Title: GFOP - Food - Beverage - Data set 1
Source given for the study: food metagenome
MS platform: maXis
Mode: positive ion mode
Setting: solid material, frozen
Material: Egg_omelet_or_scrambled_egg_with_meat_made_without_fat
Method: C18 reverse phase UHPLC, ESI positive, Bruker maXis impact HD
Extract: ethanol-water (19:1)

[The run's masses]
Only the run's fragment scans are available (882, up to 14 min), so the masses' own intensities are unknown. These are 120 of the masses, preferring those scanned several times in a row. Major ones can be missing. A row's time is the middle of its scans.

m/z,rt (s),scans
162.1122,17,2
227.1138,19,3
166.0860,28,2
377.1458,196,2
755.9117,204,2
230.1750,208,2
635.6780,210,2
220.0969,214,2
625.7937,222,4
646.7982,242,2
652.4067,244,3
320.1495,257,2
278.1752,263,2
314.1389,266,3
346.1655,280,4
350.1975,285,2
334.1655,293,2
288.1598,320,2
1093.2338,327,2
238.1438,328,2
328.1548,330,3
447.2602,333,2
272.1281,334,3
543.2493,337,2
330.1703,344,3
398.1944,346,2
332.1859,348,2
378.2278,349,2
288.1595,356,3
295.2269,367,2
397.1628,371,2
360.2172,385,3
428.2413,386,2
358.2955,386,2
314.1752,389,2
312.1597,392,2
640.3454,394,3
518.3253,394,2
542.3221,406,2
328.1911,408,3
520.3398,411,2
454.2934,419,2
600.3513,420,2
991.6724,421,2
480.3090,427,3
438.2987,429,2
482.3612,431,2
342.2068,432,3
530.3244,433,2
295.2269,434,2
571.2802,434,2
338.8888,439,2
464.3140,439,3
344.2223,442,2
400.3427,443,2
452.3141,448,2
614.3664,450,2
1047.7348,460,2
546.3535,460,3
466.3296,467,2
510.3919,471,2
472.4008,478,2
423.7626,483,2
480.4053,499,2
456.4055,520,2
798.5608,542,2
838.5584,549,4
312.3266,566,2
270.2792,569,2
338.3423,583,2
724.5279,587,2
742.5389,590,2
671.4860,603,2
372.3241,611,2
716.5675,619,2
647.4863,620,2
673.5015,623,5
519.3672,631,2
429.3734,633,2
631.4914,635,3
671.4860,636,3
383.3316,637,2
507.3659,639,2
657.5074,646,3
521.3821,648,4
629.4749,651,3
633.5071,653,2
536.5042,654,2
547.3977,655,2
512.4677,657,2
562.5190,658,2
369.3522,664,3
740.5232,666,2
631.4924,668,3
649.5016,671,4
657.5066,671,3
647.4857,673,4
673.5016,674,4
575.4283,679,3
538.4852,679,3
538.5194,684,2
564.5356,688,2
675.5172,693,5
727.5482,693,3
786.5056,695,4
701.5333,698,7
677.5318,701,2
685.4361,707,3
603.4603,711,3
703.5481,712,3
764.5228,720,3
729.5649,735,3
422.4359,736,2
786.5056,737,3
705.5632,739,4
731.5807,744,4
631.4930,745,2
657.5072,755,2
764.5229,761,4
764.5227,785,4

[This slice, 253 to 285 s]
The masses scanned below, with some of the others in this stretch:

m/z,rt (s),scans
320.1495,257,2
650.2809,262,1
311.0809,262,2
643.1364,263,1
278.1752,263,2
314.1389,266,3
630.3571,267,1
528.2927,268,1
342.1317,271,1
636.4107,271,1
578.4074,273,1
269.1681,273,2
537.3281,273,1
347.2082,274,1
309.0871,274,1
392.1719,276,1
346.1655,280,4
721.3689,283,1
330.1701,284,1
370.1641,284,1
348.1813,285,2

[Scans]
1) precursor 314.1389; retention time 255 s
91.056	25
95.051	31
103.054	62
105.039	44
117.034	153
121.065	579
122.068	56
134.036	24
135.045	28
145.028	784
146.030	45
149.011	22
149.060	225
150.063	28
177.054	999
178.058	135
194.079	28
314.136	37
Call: Assigned product ions: 177.054 C10H9O3+, 145.028 C9H5O2+, 121.065 C8H9O+. Level 2: feruloyltyramine | C18H19NO4 | [M+H]+ | COc1cc(C=CC(=O)NCCc2ccc(O)cc2)ccc1O. Belongs to Benzenoids / Phenols.

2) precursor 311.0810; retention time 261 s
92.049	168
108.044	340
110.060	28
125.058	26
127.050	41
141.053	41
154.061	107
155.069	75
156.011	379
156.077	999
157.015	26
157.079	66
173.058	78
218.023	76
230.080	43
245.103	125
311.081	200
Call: Assigned ions: 245.103 C12H13N4O2+, 156.077 C6H10N3O2+, 156.011 C6H6NO2S+, 154.061 C6H8N3O2+, 108.044 C6H6NO+, 92.049 C6H6N+. Likely Sulfadimethoxine, COc1cc(NS(=O)(=O)c2ccc(N)cc2)nc(OC)n1 (C12H14N4O4S, [M+H]+). Class: Benzene and substituted derivatives.
Structure candidates for C12H14N4O4S [M+H]+, most likely first:
Sulfadimethoxine, COc1cc(NS(=O)(=O)c2ccc(N)cc2)nc(OC)n1 79%
sulphamoprine, COc1cc(OC)nc(NS(=O)(=O)c2ccc(N)cc2)n1 9%
Sulfadoxine, COc1ncnc(NS(=O)(=O)c2ccc(N)cc2)c1OC 5%
other 7%

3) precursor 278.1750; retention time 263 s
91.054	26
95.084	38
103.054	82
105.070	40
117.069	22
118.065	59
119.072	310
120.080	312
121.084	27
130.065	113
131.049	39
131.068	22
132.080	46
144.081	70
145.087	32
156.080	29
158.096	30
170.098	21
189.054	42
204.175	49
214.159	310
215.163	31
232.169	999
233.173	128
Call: Fragments: 232.169 C15H22NO+, 120.080 C8H10N+. C16H24NO3+; most likely C16H23NO3 as [M+H]+. No structure assigned. Class: Carboxylic acids and derivatives.
Structure candidates for C16H23NO3 [M+H]+, most likely first:
CCCCCC(=O)CNC(Cc1ccccc1)C(=O)O (in silico) 18%
other 82%

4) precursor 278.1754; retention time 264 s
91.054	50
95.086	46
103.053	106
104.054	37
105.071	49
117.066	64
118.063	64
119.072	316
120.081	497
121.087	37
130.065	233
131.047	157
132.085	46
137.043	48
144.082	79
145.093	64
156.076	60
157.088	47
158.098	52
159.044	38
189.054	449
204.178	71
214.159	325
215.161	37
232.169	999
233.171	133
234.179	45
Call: Losses from the precursor: CH2O2 to 232.169, CH2O2 + H2O to 214.159. Best ion formula, uncertain: C16H24NO3+. This ion alone may not settle the call.

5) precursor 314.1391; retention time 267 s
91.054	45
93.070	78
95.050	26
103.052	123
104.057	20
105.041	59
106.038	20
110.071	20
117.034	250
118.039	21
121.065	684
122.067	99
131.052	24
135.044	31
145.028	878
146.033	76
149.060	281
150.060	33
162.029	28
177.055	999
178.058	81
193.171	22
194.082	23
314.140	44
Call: Assigned product ions: 177.055 C10H9O3+, 149.060 C9H9O2+, 145.028 C9H5O2+, 121.065 C8H9O+. [M+H]+, C18H19NO4, COc1cc(C=CC(=O)NCCc2ccc(O)cc2)ccc1O, feruloyltyramine [level 2]. Class: Benzenoids > Phenols.

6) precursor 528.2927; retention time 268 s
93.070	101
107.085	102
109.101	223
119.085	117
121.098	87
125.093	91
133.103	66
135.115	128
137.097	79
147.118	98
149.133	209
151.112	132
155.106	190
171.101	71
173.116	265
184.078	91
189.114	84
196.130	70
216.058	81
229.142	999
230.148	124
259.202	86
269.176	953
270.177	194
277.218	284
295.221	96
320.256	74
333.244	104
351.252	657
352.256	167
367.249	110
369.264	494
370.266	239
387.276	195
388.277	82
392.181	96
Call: By mass alone: 151.112 C10H15O+, 119.085 C9H11+, 109.101 C8H13+, 107.085 C8H11+, 93.070 C7H9+. Formula: undetermined. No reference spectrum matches.

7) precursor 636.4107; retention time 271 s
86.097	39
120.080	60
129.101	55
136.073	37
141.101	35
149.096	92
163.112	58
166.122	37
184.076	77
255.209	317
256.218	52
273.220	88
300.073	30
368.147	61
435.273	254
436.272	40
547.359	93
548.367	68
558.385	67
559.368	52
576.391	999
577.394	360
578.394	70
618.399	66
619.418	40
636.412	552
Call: Fragments: 435.273 C25H39O6+, 255.209 C19H27+, 149.096 C10H13O+. C35H58NO9+; most likely C35H57NO9 as [M+H]+. No structure assigned.

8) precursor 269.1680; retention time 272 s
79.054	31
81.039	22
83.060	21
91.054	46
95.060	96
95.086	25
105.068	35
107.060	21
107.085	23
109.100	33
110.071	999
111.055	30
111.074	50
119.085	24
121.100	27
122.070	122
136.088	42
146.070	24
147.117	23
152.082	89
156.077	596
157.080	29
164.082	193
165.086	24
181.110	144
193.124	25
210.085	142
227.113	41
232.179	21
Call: By mass alone: 95.060 C5H7N2+. Formula: undetermined. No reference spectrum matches.

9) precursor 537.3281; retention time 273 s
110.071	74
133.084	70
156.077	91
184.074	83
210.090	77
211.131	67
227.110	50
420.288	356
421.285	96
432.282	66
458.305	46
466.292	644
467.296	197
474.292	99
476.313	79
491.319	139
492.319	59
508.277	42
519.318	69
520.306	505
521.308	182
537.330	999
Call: By mass alone: 156.077 C6H10N3O2+, 110.071 C5H8N3+. Formula: undetermined. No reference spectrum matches.

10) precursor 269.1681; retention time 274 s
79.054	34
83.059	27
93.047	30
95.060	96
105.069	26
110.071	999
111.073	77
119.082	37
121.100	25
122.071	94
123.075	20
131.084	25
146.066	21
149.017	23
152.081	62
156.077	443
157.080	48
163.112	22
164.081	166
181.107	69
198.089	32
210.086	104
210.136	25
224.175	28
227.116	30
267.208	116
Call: By mass alone: 95.060 C5H7N2+. Formula: undetermined. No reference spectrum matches.

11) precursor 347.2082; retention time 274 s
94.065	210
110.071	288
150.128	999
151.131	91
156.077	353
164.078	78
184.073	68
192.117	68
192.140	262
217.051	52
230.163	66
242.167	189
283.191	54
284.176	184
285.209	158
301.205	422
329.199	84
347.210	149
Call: By mass alone: 150.128 C10H16N+, 110.071 C5H8N3+, 94.065 C6H8N+. Formula: undetermined. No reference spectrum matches.

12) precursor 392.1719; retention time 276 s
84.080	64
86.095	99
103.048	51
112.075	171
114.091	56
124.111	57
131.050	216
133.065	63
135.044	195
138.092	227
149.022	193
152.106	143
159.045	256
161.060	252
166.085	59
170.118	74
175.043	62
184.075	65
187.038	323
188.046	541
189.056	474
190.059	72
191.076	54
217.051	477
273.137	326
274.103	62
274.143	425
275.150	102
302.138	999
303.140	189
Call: By mass alone: 114.091 C6H12NO+, 112.075 C6H10NO+, 84.080 C5H10N+. Formula: undetermined. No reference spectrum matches.

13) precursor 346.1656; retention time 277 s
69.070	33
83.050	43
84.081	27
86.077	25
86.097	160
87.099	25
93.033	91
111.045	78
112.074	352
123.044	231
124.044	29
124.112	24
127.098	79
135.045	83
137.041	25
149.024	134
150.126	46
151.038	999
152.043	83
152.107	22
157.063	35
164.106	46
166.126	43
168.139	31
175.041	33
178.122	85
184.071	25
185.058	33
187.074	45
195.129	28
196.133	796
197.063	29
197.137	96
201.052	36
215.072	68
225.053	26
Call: Fragment formulas: 196.133 C11H18NO2+, 151.038 C8H7O3+, 123.044 C7H7O2+. C19H24NO5+; most likely C19H23NO5 as [M+H]+. No structure assigned.
Structure candidates for C19H23NO5 [M+H]+, most likely first:
O=C(C=CC=CC(O)C(O)c1ccc2c(c1)OCO2)N1CCCCC1 (in silico) 17%
other 83%

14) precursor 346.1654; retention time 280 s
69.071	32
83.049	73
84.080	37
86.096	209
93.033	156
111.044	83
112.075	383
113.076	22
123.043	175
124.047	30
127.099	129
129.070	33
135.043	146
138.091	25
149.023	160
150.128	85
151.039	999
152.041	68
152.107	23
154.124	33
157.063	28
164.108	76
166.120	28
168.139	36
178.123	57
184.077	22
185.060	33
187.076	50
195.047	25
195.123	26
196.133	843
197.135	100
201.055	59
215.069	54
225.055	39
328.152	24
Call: Fragments: 196.133 C11H18NO2+, 151.039 C8H7O3+, 112.075 C6H10NO+. C19H24NO5+; most likely C19H23NO5 as [M+H]+. No structure assigned.
Structure candidates for C19H23NO5 [M+H]+, most likely first:
O=C(C=CC=CC(O)C(O)c1ccc2c(c1)OCO2)N1CCCCC1 (in silico) 17%
other 83%

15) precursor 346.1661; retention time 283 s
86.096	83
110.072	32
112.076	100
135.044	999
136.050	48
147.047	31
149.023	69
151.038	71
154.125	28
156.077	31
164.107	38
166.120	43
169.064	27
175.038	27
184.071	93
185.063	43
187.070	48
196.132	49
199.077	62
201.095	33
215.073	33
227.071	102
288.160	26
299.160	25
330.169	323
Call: C19H24NO5+; most likely C19H23NO5 as [M+H]+. No structure assigned. A better scan would help confirm this.
Structure candidates for C19H23NO5 [M+H]+, most likely first:
O=C(C=CC=CC(O)C(O)c1ccc2c(c1)OCO2)N1CCCCC1 (in silico) 13%
other 87%

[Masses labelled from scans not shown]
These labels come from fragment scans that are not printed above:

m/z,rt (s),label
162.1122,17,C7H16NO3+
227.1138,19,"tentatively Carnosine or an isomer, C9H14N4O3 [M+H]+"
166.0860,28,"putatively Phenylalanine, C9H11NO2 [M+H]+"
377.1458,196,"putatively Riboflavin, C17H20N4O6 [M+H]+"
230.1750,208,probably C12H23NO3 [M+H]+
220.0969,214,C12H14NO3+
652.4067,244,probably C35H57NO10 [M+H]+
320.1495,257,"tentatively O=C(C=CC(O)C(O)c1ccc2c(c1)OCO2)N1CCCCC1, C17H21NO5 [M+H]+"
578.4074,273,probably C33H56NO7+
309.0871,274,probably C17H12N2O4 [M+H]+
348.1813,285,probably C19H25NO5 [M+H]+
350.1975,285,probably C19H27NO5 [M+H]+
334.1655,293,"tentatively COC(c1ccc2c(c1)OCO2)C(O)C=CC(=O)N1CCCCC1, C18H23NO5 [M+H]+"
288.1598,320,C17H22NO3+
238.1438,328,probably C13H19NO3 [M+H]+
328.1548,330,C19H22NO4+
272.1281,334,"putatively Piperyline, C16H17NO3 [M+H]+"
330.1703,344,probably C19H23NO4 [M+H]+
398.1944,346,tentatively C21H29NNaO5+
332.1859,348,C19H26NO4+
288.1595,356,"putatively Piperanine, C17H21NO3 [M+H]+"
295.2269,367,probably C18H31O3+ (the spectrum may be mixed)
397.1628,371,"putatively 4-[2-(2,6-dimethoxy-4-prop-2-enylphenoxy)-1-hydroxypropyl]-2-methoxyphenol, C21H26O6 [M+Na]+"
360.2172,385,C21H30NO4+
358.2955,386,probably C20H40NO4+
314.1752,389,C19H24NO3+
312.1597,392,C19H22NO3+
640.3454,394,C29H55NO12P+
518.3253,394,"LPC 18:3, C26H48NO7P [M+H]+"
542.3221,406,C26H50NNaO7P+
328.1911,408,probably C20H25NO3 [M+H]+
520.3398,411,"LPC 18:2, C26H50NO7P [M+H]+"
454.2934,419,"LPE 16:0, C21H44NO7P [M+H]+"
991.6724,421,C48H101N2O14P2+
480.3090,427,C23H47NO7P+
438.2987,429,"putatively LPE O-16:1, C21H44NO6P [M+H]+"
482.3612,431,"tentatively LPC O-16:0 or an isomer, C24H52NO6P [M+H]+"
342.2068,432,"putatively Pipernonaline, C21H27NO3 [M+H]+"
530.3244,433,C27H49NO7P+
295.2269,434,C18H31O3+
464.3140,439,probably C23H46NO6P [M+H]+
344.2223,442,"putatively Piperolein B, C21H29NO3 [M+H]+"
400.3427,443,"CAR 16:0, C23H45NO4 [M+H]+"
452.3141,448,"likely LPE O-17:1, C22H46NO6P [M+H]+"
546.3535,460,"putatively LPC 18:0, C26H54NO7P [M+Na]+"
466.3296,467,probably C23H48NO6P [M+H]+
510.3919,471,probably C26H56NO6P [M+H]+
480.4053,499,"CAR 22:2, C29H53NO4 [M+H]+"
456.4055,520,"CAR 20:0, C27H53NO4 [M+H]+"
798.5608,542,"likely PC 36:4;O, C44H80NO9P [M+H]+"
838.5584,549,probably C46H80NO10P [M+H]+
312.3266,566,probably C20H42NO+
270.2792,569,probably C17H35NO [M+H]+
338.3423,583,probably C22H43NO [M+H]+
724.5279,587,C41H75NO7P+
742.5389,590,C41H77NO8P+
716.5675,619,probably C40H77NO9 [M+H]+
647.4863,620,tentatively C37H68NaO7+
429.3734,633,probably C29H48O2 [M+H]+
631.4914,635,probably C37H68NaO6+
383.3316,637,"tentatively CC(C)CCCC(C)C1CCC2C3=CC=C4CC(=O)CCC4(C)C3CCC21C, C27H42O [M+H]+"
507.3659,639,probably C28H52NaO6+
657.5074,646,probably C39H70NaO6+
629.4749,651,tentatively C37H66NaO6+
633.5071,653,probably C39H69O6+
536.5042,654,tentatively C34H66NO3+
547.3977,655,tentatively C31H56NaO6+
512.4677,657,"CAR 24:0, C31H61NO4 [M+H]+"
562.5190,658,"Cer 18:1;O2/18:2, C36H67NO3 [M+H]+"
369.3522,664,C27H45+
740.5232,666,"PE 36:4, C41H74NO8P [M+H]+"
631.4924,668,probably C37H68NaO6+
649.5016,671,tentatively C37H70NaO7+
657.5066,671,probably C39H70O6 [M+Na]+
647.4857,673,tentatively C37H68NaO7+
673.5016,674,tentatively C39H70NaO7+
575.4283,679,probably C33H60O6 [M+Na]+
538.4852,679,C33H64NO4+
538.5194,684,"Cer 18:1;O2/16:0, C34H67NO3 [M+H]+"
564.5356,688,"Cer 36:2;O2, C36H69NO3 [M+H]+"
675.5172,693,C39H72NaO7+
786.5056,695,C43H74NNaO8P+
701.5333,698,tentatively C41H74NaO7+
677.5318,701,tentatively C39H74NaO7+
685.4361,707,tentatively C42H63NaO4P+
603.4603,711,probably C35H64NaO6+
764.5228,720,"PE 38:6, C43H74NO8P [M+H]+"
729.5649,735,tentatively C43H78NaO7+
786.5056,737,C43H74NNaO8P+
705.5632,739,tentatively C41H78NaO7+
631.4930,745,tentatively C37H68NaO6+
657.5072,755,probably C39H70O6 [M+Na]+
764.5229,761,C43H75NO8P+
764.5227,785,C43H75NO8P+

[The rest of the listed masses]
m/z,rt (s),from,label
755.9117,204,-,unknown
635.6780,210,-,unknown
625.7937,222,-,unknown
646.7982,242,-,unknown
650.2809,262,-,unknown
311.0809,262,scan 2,"likely Sulfadimethoxine, C12H14N4O4S [M+H]+, often an added standard"
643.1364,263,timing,"probably [2M+Na]+ of the molecule that gives 311.0809 (likely Sulfadimethoxine), often an added standard"
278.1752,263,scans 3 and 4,probably C16H23NO3 [M+H]+
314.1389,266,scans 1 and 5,"putatively feruloyltyramine, C18H19NO4 [M+H]+"
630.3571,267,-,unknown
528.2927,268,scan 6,unknown
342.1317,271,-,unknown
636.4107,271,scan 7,probably C35H57NO9 [M+H]+
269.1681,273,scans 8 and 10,unknown
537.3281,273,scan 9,unknown
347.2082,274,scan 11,unknown
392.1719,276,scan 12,unknown
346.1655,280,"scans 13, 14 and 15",probably C19H23NO5 [M+H]+
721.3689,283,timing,probably [2M+Na]+ of the molecule that gives 350.1975 (C19H27NO5)
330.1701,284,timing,probably [M+H-H2O]+ of the molecule that gives 348.1813 (C19H25NO5)
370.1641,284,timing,probably [M+Na]+ of the molecule that gives 348.1813 (C19H25NO5)
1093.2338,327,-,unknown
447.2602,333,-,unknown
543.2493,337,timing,probably [2M+H]+ of the molecule that gives 272.1281 (putatively Piperyline)
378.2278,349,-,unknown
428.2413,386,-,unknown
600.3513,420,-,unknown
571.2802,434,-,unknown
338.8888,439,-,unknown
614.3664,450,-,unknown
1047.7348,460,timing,probably [2M+H]+ of the molecule that gives 546.3535 (putatively LPC 18:0)
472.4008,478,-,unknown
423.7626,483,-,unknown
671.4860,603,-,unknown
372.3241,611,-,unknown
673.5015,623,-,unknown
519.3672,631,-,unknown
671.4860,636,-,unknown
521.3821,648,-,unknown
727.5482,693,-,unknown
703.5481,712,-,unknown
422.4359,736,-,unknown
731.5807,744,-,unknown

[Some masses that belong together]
- At 262 s, 2 masses probably come from one molecule, likely Sulfadimethoxine (C12H14N4O4S), often an added standard: 311.0809 [M+H]+ and 643.1364 [2M+Na]+.
- At 285 s, 3 masses probably come from one molecule, C19H25NO5: 348.1813 [M+H]+, 370.1641 [M+Na]+ and 330.1701 [M+H-H2O]+.
- At 285 s, 2 masses probably come from one molecule, C19H27NO5: 350.1975 [M+H]+ and 721.3689 [2M+Na]+.
- At 334 s, 2 masses probably come from one molecule, putatively Piperyline (C16H17NO3): 272.1281 [M+H]+ and 543.2493 [2M+H]+.
- At 460 s, 2 masses probably come from one molecule, putatively LPC 18:0 (C26H54NO7P): 546.3535 [M+Na]+ and 1047.7348 [2M+H]+.